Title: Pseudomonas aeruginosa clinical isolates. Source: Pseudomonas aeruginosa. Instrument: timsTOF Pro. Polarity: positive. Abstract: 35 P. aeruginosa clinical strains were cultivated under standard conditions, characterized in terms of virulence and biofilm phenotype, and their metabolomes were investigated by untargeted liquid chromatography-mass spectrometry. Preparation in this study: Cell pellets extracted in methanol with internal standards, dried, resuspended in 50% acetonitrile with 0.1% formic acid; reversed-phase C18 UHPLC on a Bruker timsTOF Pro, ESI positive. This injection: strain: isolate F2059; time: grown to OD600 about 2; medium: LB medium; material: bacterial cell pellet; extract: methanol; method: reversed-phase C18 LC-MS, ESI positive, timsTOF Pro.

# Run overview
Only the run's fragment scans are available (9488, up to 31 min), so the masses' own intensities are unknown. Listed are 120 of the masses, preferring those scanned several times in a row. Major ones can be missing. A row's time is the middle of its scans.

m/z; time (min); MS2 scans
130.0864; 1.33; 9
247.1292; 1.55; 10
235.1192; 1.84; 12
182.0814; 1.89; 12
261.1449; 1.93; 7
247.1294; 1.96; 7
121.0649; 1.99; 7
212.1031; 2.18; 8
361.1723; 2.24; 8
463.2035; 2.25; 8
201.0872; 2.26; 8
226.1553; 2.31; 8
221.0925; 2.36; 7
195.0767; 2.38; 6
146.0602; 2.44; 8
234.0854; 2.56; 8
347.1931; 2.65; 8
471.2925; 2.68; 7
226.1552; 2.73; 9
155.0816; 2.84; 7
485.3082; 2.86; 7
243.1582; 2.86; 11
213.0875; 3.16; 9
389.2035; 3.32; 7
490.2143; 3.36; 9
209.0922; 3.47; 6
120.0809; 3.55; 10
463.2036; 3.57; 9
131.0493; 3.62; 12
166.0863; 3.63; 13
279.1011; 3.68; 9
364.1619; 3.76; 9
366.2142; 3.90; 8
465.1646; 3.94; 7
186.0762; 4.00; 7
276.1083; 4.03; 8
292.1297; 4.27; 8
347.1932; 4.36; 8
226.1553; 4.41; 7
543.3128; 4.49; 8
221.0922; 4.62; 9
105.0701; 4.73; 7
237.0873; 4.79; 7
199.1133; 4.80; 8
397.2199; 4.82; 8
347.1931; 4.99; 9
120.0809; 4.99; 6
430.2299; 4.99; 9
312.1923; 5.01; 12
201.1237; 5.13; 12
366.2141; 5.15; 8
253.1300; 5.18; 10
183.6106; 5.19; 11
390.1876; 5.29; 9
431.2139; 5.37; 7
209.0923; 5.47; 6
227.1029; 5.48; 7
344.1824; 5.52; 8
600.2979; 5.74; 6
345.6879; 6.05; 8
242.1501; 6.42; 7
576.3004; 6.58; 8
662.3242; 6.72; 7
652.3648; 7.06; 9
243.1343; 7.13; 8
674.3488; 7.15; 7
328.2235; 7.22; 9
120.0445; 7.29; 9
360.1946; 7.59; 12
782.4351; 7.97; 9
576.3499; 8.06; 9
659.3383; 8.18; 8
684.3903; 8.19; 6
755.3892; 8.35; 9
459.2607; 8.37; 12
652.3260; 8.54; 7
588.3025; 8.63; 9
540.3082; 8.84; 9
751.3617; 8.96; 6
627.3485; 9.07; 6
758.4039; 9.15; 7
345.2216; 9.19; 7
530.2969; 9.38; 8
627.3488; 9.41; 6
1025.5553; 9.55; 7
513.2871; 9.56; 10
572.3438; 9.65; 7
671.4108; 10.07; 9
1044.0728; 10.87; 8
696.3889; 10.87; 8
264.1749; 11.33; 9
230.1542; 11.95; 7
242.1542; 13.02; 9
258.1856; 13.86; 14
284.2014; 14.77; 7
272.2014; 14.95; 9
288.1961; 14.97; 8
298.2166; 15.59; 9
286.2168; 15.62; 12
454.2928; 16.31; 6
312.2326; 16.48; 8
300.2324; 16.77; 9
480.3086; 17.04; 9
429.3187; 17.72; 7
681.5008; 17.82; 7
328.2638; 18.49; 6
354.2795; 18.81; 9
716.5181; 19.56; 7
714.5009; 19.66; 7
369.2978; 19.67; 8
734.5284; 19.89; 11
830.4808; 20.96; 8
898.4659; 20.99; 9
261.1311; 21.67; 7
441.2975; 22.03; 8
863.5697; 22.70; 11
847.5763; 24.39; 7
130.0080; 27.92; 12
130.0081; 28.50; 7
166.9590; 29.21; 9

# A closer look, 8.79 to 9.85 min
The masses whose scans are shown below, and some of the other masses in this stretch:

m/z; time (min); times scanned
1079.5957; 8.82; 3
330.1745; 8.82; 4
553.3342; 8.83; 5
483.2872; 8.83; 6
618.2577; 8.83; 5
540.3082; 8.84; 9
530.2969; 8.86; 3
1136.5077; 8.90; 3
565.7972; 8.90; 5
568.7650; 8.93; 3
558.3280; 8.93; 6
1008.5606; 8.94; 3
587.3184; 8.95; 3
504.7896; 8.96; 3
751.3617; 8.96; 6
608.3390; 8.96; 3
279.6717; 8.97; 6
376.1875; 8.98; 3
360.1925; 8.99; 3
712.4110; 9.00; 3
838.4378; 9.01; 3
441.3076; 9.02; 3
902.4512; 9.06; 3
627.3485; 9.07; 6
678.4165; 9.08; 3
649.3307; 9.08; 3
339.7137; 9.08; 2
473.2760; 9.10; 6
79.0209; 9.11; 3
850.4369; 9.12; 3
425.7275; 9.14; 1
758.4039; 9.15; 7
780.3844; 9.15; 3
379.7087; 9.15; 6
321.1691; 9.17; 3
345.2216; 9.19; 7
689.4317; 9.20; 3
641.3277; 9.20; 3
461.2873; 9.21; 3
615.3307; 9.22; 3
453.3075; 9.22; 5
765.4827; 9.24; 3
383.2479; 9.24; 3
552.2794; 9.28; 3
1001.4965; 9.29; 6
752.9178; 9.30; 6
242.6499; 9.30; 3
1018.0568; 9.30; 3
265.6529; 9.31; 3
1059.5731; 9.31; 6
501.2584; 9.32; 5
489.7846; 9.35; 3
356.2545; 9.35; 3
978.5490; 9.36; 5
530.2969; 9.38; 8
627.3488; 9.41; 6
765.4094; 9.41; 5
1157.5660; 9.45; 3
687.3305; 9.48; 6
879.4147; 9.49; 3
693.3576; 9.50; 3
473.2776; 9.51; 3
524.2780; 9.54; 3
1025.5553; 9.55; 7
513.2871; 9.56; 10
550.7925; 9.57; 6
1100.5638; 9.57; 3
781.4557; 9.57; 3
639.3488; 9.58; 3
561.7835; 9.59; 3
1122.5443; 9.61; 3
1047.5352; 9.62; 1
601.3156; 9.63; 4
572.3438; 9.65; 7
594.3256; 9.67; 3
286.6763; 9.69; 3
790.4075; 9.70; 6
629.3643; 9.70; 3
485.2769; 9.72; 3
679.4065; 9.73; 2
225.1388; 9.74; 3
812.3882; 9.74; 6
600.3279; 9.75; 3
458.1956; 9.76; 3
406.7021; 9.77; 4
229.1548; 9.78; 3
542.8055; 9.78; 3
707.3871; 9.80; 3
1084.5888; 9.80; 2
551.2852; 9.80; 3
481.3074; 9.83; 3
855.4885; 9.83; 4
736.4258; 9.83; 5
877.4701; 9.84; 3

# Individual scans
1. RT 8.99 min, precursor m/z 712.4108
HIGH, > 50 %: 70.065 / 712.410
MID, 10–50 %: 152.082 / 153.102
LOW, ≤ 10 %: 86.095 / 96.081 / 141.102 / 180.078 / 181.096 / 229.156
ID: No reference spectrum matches. No confident formula. Fragments with one fitting formula: 152.082 C7H10N3O+, 96.081 C6H10N+, 70.065 C4H8N+. Possible markers: 70.065 (proline immonium).

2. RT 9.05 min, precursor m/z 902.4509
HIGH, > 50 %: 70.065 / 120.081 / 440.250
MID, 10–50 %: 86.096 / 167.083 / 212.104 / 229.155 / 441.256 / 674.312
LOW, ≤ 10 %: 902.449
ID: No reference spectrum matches. No confident formula. Fragments with one fitting formula: 120.081 C8H10N+, 86.096 C5H12N+, 70.065 C4H8N+. Possible markers: 120.081 (phenylalanine immonium), 86.096 (leucine or isoleucine immonium), 70.065 (proline immonium).

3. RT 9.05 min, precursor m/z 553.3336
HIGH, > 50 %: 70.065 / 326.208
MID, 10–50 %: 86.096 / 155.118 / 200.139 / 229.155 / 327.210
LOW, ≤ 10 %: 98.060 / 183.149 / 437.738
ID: [M+H]+ of C26H44N6O7; a weak lead is CCC(C)C(NC(=O)C(N)CC(N)=O)C(=O)N1CCCC1C(=O)N1CCCC1C(=O)NC(CC(C)C)C(=O)O or something close to it. Confidence 0.52.
Annotated peaks:
70.065 C4H8N+
86.096 C5H12N+
98.060 C5H8NO+
155.118 C8H15N2O+
183.149 C10H19N2O+
200.139 C9H18N3O2+
229.155 C11H21N2O3+
326.208 C16H28N3O4+

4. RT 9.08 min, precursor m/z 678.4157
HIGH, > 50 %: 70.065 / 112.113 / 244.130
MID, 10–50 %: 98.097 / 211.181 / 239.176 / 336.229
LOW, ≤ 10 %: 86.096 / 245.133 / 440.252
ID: Ion formula probably C33H56N7O8+. Confidence 0.67.
Annotated peaks:
70.065 C4H8N+
86.096 C5H12N+
98.097 C6H12N+
112.113 C7H14N+
211.181 C12H23N2O+
239.176 C13H23N2O2+
336.229 C18H30N3O3+

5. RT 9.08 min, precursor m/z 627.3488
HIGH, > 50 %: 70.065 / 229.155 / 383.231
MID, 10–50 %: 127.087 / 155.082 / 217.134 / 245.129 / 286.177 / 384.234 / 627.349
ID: [M+H]+ of C32H46N6O7; probably Isoleucine, L-prolyl-phenylalanyl-prolylglycyl-prolyl-, CCC(C)C(NC(=O)C1CCCN1C(=O)CNC(=O)C1CCCN1C(=O)C(Cc1ccccc1)NC(=O)C1CCCN1)C(=O)O or a near isomer. Confidence 0.74.
Annotated peaks:
70.065 C4H8N+
127.087 C6H11N2O+
155.082 C7H11N2O2+
217.134 C13H17N2O+
229.155 C11H21N2O3+
245.129 C14H17N2O2+
286.177 C13H24N3O4+
627.349 C32H47N6O7+ precursor

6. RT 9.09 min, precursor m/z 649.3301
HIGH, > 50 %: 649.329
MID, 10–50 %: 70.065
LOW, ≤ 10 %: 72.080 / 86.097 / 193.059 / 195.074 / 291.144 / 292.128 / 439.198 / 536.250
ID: Appears at about the same time as scan 5, and together they fit one molecule, C32H46N6O7, as [M+H]+ there and [M+Na]+ here. The ion is then C32H46N6NaO7+.
Annotated peaks:
70.065 C4H8N+
72.080 C4H10N+
86.097 C5H12N+
193.059 C7H10N2NaO3+
195.074 C7H12N2NaO3+
292.128 C12H19N3NaO4+
649.329 C32H46N6NaO7+ precursor

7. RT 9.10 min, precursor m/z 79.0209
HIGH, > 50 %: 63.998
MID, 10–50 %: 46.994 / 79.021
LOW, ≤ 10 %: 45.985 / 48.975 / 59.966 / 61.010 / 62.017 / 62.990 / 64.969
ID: [M+H]+ of C2H6OS, probably Dimethyl sulfoxide, C[S+](C)[O-]. Confidence 0.78.
Structure candidates for C2H6OS [M+H]+, most likely first:
0.78 Dimethyl sulfoxide, C[S+](C)[O-]
0.22 other
Annotated peaks:
46.994 CH3S+ (loss of CH4O)
61.010 C2H5S+ (loss of H2O)
62.990 CH3OS+ (loss of CH4)
79.021 C2H7OS+ precursor

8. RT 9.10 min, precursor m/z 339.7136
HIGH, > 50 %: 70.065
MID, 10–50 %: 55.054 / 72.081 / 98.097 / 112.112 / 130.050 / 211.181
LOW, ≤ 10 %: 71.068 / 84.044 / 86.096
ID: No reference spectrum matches. No confident formula. Fragments with one fitting formula: 130.050 C5H8NO3+, 112.112 C7H14N+, 98.097 C6H12N+, 86.096 C5H12N+, 84.044 C4H6NO+, 72.081 C4H10N+, 70.065 C4H8N+. Possible markers: 70.065 (proline immonium).

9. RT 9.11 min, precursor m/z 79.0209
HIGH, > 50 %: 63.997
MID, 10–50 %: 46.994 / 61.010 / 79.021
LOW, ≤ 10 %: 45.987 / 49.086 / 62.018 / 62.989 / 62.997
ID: [M+H]+ of C2H6OS, probably Dimethyl sulfoxide, C[S+](C)[O-]. Confidence 0.78.
Structure candidates for C2H6OS [M+H]+, most likely first:
0.78 Dimethyl sulfoxide, C[S+](C)[O-]
0.22 other
Annotated peaks:
61.010 C2H5S+ (loss of H2O)
62.989 CH3OS+ (loss of CH4)
79.021 C2H7OS+ precursor

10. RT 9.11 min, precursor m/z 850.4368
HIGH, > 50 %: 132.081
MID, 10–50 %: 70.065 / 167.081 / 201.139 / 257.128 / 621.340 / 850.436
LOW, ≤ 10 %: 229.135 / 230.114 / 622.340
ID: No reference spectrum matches. No confident formula. Fragments with one fitting formula: 132.081 C9H10N+, 70.065 C4H8N+. Possible markers: 70.065 (proline immonium).

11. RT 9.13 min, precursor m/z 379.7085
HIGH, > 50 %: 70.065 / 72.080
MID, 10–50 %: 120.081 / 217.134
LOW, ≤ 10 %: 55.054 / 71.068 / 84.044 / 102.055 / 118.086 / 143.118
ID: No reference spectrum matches. No confident formula. Fragments with one fitting formula: 120.081 C8H10N+, 118.086 C5H12NO2+, 102.055 C4H8NO2+, 84.044 C4H6NO+, 72.080 C4H10N+, 70.065 C4H8N+, 55.054 C4H7+. Possible markers: 70.065 (proline immonium).

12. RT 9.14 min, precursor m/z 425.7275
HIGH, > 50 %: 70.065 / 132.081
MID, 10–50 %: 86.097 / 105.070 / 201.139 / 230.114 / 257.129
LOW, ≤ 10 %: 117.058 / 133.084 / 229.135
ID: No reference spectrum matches. No confident formula. Fragments with one fitting formula: 132.081 C9H10N+, 105.070 C8H9+, 86.097 C5H12N+, 70.065 C4H8N+. Possible markers: 70.065 (proline immonium).

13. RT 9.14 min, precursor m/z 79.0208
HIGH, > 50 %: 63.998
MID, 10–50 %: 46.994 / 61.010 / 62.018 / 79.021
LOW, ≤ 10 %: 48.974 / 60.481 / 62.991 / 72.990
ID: [M+H]+ of C2H6OS, probably Dimethyl sulfoxide, C[S+](C)[O-]. Confidence 0.78.
Structure candidates for C2H6OS [M+H]+, most likely first:
0.78 Dimethyl sulfoxide, C[S+](C)[O-]
0.22 other
Annotated peaks:
46.994 CH3S+ (loss of CH4O)
48.974 HOS+ (loss of C2H6)
61.010 C2H5S+ (loss of H2O)
79.021 C2H7OS+ precursor

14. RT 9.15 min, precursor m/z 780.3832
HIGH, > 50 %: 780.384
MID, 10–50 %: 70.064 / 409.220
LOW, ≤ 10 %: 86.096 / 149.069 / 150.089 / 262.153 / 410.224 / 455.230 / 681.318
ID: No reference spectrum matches. No confident formula. Fragments with one fitting formula: 86.096 C5H12N+. Possible markers: 86.096 (leucine or isoleucine immonium).

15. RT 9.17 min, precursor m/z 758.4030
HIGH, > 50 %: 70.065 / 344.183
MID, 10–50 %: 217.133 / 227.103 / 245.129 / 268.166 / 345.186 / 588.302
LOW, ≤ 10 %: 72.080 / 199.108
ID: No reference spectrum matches. No confident formula. Fragments with one fitting formula: 72.080 C4H10N+, 70.065 C4H8N+. Possible markers: 70.065 (proline immonium).

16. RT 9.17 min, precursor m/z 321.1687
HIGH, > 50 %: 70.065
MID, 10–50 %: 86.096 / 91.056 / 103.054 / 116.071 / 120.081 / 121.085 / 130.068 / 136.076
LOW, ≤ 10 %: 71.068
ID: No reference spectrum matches. No confident formula. Fragments with one fitting formula: 136.076 C8H10NO+, 120.081 C8H10N+, 116.071 C5H10NO2+, 86.096 C5H12N+, 70.065 C4H8N+. Possible markers: 136.076 (tyrosine immonium), 120.081 (phenylalanine immonium), 86.096 (leucine or isoleucine immonium).

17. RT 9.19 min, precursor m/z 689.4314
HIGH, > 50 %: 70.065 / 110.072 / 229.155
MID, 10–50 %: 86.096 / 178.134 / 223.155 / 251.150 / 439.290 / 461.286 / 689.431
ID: [M+H]+ of C34H56N8O7; a weak lead is CC(C)CC(NC(=O)C1CCCN1C(=O)C(CC(C)C)NC(=O)C1CCCN1C(=O)C(CC(C)C)NC(=O)C(N)Cc1cnc[nH]1)C(=O)O or something close to it. Confidence 0.51.
Structure candidates for C34H56N8O7 [M+H]+, most likely first:
0.31 CC(C)CC(NC(=O)C1CCCN1C(=O)C(CC(C)C)NC(=O)C1CCCN1C(=O)C(CC(C)C)NC(=O)C(N)Cc1cnc[nH]1)C(=O)O
0.04 CC(C)CC(N)C(=O)NC(Cc1cnc[nH]1)C(=O)NC(CC(C)C)C(=O)N1CCCC1C(=O)NC(CC(C)C)C(=O)N1CCCC1C(=O)O
0.65 other
Annotated peaks:
70.065 C4H8N+
86.096 C5H12N+
110.072 C5H8N3+
178.134 C10H16N3+
229.155 C11H21N2O3+
689.431 C34H57N8O7+ precursor

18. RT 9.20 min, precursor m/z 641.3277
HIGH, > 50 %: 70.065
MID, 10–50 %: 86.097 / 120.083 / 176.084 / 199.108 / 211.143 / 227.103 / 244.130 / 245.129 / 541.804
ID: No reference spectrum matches. No confident formula. Fragments with one fitting formula: 86.097 C5H12N+, 70.065 C4H8N+. Possible markers: 86.097 (leucine or isoleucine immonium), 70.065 (proline immonium).

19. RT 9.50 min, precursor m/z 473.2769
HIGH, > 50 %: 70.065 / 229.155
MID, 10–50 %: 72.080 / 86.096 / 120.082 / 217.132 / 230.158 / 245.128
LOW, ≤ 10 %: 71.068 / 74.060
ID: C25H37N4O5+; most likely C25H36N4O5 as [M+H]+. No structure assigned. Confidence 0.89.
Structure candidates for C25H36N4O5 [M+H]+, most likely first:
0.16 CCC(C)C(NC(=O)C1CCCN1C(=O)C(Cc1ccccc1)NC(=O)C1CCCN1)C(=O)O (in silico)
0.05 CC(C)CC(NC(=O)C1CCCN1C(=O)C(Cc1ccccc1)NC(=O)C1CCCN1)C(=O)O (in silico)
0.79 other
Annotated peaks:
70.065 C4H8N+
72.080 C4H10N+
74.060 C3H8NO+
86.096 C5H12N+
120.082 C8H10N+
229.155 C11H21N2O3+
245.128 C14H17N2O2+

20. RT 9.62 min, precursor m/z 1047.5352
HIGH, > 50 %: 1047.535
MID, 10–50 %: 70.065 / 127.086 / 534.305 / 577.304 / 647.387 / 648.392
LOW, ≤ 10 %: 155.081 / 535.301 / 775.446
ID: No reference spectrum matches. No confident formula. Fragments with one fitting formula: 70.065 C4H8N+. Possible markers: 70.065 (proline immonium).

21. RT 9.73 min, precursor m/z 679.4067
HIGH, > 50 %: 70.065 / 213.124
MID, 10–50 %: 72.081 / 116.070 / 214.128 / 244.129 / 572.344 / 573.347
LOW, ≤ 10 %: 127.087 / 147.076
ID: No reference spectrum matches. No confident formula. Fragments with one fitting formula: 147.076 C5H11N2O3+, 127.087 C6H11N2O+, 116.070 C5H10NO2+, 72.081 C4H10N+, 70.065 C4H8N+. Possible markers: 70.065 (proline immonium).

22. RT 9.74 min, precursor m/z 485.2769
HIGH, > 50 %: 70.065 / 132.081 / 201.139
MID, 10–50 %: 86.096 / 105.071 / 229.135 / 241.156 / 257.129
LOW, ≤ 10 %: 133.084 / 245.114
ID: C26H37N4O5+; most likely C26H36N4O5 as [M+H]+. No structure assigned. Confidence 0.83.
Annotated peaks:
70.065 C4H8N+
86.096 C5H12N+
105.071 C8H9+
132.081 C9H10N+
201.139 C13H17N2+
229.135 C14H17N2O+
245.114 C10H17N2O5+
257.129 C15H17N2O2+

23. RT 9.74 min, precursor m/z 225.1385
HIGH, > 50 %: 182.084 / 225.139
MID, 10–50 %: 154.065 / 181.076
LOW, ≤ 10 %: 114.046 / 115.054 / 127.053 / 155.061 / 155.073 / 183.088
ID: [M+H]+ of C15H16N2; a weak lead is 1-butyl-9H-pyrido[3,4-b]indole, CCCCc1nccc2c1[nH]c1ccccc12 or something close to it. Confidence 0.50.
Annotated peaks:
115.054 C9H7+
154.065 C11H8N+ (loss of C4H9N)
155.061 C10H7N2+ (loss of C5H10)
155.073 C11H9N+•
181.076 C12H9N2+ (loss of C3H8)
182.084 C12H10N2+•
225.139 C15H17N2+ precursor

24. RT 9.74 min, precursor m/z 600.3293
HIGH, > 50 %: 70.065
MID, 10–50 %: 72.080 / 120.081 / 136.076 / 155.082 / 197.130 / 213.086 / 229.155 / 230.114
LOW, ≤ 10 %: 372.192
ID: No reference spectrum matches. No confident formula. Fragments with one fitting formula: 155.082 C7H11N2O2+, 136.076 C8H10NO+, 120.081 C8H10N+, 72.080 C4H10N+, 70.065 C4H8N+. Possible markers: 70.065 (proline immonium).

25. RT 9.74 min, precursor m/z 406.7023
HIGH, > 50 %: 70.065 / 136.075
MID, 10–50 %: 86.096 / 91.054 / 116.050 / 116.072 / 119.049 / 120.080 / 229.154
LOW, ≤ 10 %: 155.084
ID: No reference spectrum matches. No confident formula. Fragments with one fitting formula: 120.080 C8H10N+, 91.054 C7H7+, 70.065 C4H8N+. Possible markers: 91.054 (benzyl or tropylium), 70.065 (proline immonium).

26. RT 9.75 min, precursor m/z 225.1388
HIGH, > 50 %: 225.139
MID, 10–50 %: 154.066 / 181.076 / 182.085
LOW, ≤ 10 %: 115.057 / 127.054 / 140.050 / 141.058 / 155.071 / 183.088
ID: C15H17N2+; most likely C15H16N2 as [M+H]+. No structure assigned. Confidence 0.95.
Annotated peaks:
127.054 C10H7+ (loss of C5H10N2)
140.050 C10H6N+ (loss of C5H11N)
154.066 C11H8N+ (loss of C4H9N)
181.076 C12H9N2+ (loss of C3H8)
182.085 C12H10N2+•
225.139 C15H17N2+ precursor

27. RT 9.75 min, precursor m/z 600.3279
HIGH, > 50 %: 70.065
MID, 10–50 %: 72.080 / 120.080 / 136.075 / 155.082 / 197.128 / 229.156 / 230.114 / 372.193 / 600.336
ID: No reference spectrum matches. Ranked ion formulas (unconfirmed): C32H46N3O8+ 0.21. Fragments with one fitting formula: 72.080 C4H10N+, 70.065 C4H8N+. Possible markers: 70.065 (proline immonium).

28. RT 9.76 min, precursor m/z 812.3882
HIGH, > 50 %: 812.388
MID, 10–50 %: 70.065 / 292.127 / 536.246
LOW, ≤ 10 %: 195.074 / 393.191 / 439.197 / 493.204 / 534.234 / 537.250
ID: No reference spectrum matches. No confident formula. Fragments with one fitting formula: 70.065 C4H8N+. Possible markers: 70.065 (proline immonium).

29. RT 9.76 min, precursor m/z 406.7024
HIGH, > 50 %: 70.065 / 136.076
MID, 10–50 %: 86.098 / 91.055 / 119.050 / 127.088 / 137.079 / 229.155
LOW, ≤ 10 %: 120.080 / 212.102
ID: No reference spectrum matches. No confident formula. Fragments with one fitting formula: 136.076 C8H10NO+, 120.080 C8H10N+, 91.055 C7H7+, 70.065 C4H8N+. Possible markers: 136.076 (tyrosine immonium), 91.055 (benzyl or tropylium), 70.065 (proline immonium).

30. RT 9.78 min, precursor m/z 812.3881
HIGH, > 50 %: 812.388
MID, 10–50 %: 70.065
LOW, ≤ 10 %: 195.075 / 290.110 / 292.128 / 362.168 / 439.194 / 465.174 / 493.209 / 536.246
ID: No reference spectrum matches. No confident formula. Fragments with one fitting formula: 70.065 C4H8N+. Possible markers: 70.065 (proline immonium).

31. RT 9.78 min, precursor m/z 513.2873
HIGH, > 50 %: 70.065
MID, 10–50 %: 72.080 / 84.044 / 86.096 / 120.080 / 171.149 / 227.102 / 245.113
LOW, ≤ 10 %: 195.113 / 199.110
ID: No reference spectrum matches. No confident formula. Fragments with one fitting formula: 120.080 C8H10N+, 84.044 C4H6NO+, 72.080 C4H10N+, 70.065 C4H8N+. Possible markers: 120.080 (phenylalanine immonium), 84.044 (glutamate or glutamine fragment), 70.065 (proline immonium).

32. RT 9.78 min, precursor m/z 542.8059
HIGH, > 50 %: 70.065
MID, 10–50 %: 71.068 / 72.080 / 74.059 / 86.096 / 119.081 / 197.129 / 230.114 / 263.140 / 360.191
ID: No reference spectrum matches. No confident formula. Fragments with one fitting formula: 119.081 C4H11N2O2+, 86.096 C5H12N+, 72.080 C4H10N+, 70.065 C4H8N+. Possible markers: 86.096 (leucine or isoleucine immonium), 70.065 (proline immonium).

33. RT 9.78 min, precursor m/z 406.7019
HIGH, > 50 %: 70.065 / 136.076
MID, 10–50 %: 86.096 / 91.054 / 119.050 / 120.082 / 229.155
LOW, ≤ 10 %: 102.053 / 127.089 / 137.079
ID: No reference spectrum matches. No confident formula. Fragments with one fitting formula: 136.076 C8H10NO+, 91.054 C7H7+, 86.096 C5H12N+, 70.065 C4H8N+. Possible markers: 136.076 (tyrosine immonium), 91.054 (benzyl or tropylium), 70.065 (proline immonium).

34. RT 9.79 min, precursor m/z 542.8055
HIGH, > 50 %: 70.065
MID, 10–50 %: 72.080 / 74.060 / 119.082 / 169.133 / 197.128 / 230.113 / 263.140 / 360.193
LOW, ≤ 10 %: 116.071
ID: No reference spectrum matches. No confident formula. Fragments with one fitting formula: 119.082 C4H11N2O2+, 116.071 C5H10NO2+, 74.060 C3H8NO+, 72.080 C4H10N+, 70.065 C4H8N+. Possible markers: 70.065 (proline immonium).

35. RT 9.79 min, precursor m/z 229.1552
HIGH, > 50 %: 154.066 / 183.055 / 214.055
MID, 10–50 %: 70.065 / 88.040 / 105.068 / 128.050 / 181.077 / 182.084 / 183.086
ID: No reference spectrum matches. No confident formula. Fragments with one fitting formula: 70.065 C4H8N+. Possible markers: 70.065 (proline immonium).

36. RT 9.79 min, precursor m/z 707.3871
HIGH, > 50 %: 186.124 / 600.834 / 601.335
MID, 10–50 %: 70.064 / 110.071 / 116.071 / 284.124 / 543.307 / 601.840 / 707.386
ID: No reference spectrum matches. No confident formula. Fragments with one fitting formula: 116.071 C5H10NO2+, 110.071 C5H8N3+. Possible markers: 110.071 (histidine immonium).

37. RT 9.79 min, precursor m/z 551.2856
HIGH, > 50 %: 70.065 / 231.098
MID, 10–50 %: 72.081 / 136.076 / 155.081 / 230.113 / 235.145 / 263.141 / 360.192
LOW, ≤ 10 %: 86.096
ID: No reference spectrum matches. No confident formula. Fragments with one fitting formula: 136.076 C8H10NO+, 86.096 C5H12N+, 72.081 C4H10N+, 70.065 C4H8N+. Possible markers: 136.076 (tyrosine immonium), 70.065 (proline immonium).

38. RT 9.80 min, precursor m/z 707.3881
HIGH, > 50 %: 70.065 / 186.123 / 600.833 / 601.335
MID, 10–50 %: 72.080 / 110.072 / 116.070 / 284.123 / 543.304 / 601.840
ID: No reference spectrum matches. No confident formula. Fragments with one fitting formula: 116.070 C5H10NO2+, 72.080 C4H10N+, 70.065 C4H8N+. Possible markers: 70.065 (proline immonium).

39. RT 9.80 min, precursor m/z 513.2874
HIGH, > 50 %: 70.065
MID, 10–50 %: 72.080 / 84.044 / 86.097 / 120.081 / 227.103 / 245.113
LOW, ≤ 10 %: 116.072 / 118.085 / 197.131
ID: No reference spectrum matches. No confident formula. Fragments with one fitting formula: 120.081 C8H10N+, 86.097 C5H12N+, 84.044 C4H6NO+, 70.065 C4H8N+. Possible markers: 120.081 (phenylalanine immonium), 70.065 (proline immonium).

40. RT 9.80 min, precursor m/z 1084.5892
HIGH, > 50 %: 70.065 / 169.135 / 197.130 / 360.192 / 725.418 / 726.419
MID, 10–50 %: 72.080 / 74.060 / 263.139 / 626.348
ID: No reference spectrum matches. No confident formula. Fragments with one fitting formula: 74.060 C3H8NO+, 70.065 C4H8N+. Possible markers: 70.065 (proline immonium).

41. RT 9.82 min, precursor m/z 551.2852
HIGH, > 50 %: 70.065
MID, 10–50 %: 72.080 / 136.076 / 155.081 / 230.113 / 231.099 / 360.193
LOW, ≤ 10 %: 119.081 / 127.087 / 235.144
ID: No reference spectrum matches. No confident formula. Fragments with one fitting formula: 136.076 C8H10NO+, 127.087 C6H11N2O+, 72.080 C4H10N+, 70.065 C4H8N+. Possible markers: 136.076 (tyrosine immonium), 70.065 (proline immonium).

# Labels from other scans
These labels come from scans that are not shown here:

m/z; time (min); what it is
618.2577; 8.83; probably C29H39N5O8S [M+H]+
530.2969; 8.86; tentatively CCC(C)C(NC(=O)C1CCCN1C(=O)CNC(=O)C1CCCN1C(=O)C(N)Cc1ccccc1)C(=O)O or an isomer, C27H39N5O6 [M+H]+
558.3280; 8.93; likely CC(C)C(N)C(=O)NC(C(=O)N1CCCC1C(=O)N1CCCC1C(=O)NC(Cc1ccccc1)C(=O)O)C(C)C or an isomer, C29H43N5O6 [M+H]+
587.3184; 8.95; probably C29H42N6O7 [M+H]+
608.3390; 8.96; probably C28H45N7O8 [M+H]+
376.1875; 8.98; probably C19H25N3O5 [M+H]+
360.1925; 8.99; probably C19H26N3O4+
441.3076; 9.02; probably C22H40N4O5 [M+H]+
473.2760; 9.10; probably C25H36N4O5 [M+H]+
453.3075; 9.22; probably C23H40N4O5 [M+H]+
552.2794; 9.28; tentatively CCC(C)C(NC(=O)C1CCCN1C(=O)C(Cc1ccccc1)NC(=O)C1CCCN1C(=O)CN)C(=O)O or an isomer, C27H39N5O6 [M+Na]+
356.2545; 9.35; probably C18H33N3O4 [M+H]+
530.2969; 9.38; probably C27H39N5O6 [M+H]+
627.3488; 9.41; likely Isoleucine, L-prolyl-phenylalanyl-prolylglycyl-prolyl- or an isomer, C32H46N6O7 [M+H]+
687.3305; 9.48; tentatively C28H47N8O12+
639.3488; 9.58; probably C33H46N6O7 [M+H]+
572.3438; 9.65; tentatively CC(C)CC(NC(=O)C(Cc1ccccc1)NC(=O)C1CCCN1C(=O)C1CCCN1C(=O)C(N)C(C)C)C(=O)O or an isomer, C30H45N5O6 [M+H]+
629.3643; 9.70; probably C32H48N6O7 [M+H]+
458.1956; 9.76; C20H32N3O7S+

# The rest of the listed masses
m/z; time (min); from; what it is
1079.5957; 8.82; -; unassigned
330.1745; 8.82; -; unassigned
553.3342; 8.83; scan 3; tentatively CCC(C)C(NC(=O)C(N)CC(N)=O)C(=O)N1CCCC1C(=O)N1CCCC1C(=O)NC(CC(C)C)C(=O)O or an isomer, C26H44N6O7 [M+H]+
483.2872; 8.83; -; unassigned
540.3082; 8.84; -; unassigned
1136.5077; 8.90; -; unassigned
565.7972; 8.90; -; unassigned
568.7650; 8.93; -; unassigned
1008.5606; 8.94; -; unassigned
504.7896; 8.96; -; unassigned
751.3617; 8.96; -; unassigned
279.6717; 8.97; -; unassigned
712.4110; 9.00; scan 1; unassigned
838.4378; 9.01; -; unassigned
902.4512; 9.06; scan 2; unassigned
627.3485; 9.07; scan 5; likely Isoleucine, L-prolyl-phenylalanyl-prolylglycyl-prolyl- or an isomer, C32H46N6O7 [M+H]+
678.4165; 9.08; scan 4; tentatively C33H56N7O8+
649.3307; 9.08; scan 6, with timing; probably [M+Na]+ of the molecule that gives 627.3485 (C32H46N6O7)
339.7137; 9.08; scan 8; unassigned
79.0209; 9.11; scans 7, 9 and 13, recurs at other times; likely Dimethyl sulfoxide, C2H6OS [M+H]+, usually a lab contaminant (perhaps background, or a peak's tail)
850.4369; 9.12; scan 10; unassigned
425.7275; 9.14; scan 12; unassigned
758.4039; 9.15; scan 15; unassigned
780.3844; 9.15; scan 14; unassigned
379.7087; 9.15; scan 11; unassigned
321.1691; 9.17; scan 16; unassigned
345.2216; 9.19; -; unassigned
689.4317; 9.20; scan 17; tentatively CC(C)CC(NC(=O)C1CCCN1C(=O)C(CC(C)C)NC(=O)C1CCCN1C(=O)C(CC(C)C)NC(=O)C(N)Cc1cnc[nH]1)C(=O)O or an isomer, C34H56N8O7 [M+H]+
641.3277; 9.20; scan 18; unassigned
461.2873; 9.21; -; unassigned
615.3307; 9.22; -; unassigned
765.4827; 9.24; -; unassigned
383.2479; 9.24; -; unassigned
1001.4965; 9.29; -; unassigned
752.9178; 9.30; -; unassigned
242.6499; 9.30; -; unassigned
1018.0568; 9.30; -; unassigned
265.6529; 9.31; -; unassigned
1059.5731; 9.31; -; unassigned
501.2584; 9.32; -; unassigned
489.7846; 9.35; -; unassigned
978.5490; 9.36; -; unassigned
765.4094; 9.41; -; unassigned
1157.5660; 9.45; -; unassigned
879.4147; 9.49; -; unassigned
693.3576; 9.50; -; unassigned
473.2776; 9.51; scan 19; probably C25H36N4O5 [M+H]+
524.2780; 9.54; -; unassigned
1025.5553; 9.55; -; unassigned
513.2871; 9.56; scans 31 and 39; unassigned
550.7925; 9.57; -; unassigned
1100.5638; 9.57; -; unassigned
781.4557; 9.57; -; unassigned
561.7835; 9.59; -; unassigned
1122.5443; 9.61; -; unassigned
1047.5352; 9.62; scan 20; unassigned
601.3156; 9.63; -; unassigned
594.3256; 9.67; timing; probably [M+Na]+ of the molecule that gives 572.3438 (C30H45N5O6)
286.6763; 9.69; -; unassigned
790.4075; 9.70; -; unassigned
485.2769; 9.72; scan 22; probably C26H36N4O5 [M+H]+
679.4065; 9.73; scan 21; unassigned
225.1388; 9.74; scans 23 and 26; tentatively 1-butyl-9H-pyrido[3,4-b]indole or an isomer, C15H16N2 [M+H]+
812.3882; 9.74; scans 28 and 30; unassigned
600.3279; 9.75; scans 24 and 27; unassigned
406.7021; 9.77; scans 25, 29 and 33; unassigned
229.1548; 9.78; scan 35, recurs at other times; unassigned (perhaps background, or a peak's tail)
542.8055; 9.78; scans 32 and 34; unassigned
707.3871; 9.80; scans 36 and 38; unassigned
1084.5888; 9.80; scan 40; unassigned
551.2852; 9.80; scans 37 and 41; unassigned
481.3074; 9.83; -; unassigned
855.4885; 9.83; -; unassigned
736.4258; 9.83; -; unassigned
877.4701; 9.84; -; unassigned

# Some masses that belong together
- At 9.07 min, 2 masses probably come from one molecule, likely Isoleucine, L-prolyl-phenylalanyl-prolylglycyl-prolyl- or an isomer (C32H46N6O7): 627.3485 [M+H]+ and 649.3307 [M+Na]+.
- At 9.65 min, 2 masses probably come from one molecule, tentatively CC(C)CC(NC(=O)C(Cc1ccccc1)NC(=O)C1CCCN1C(=O)C1CCCN1C(=O)C(N)C(C)C)C(=O)O or an isomer (C30H45N5O6): 572.3438 [M+H]+ and 594.3256 [M+Na]+.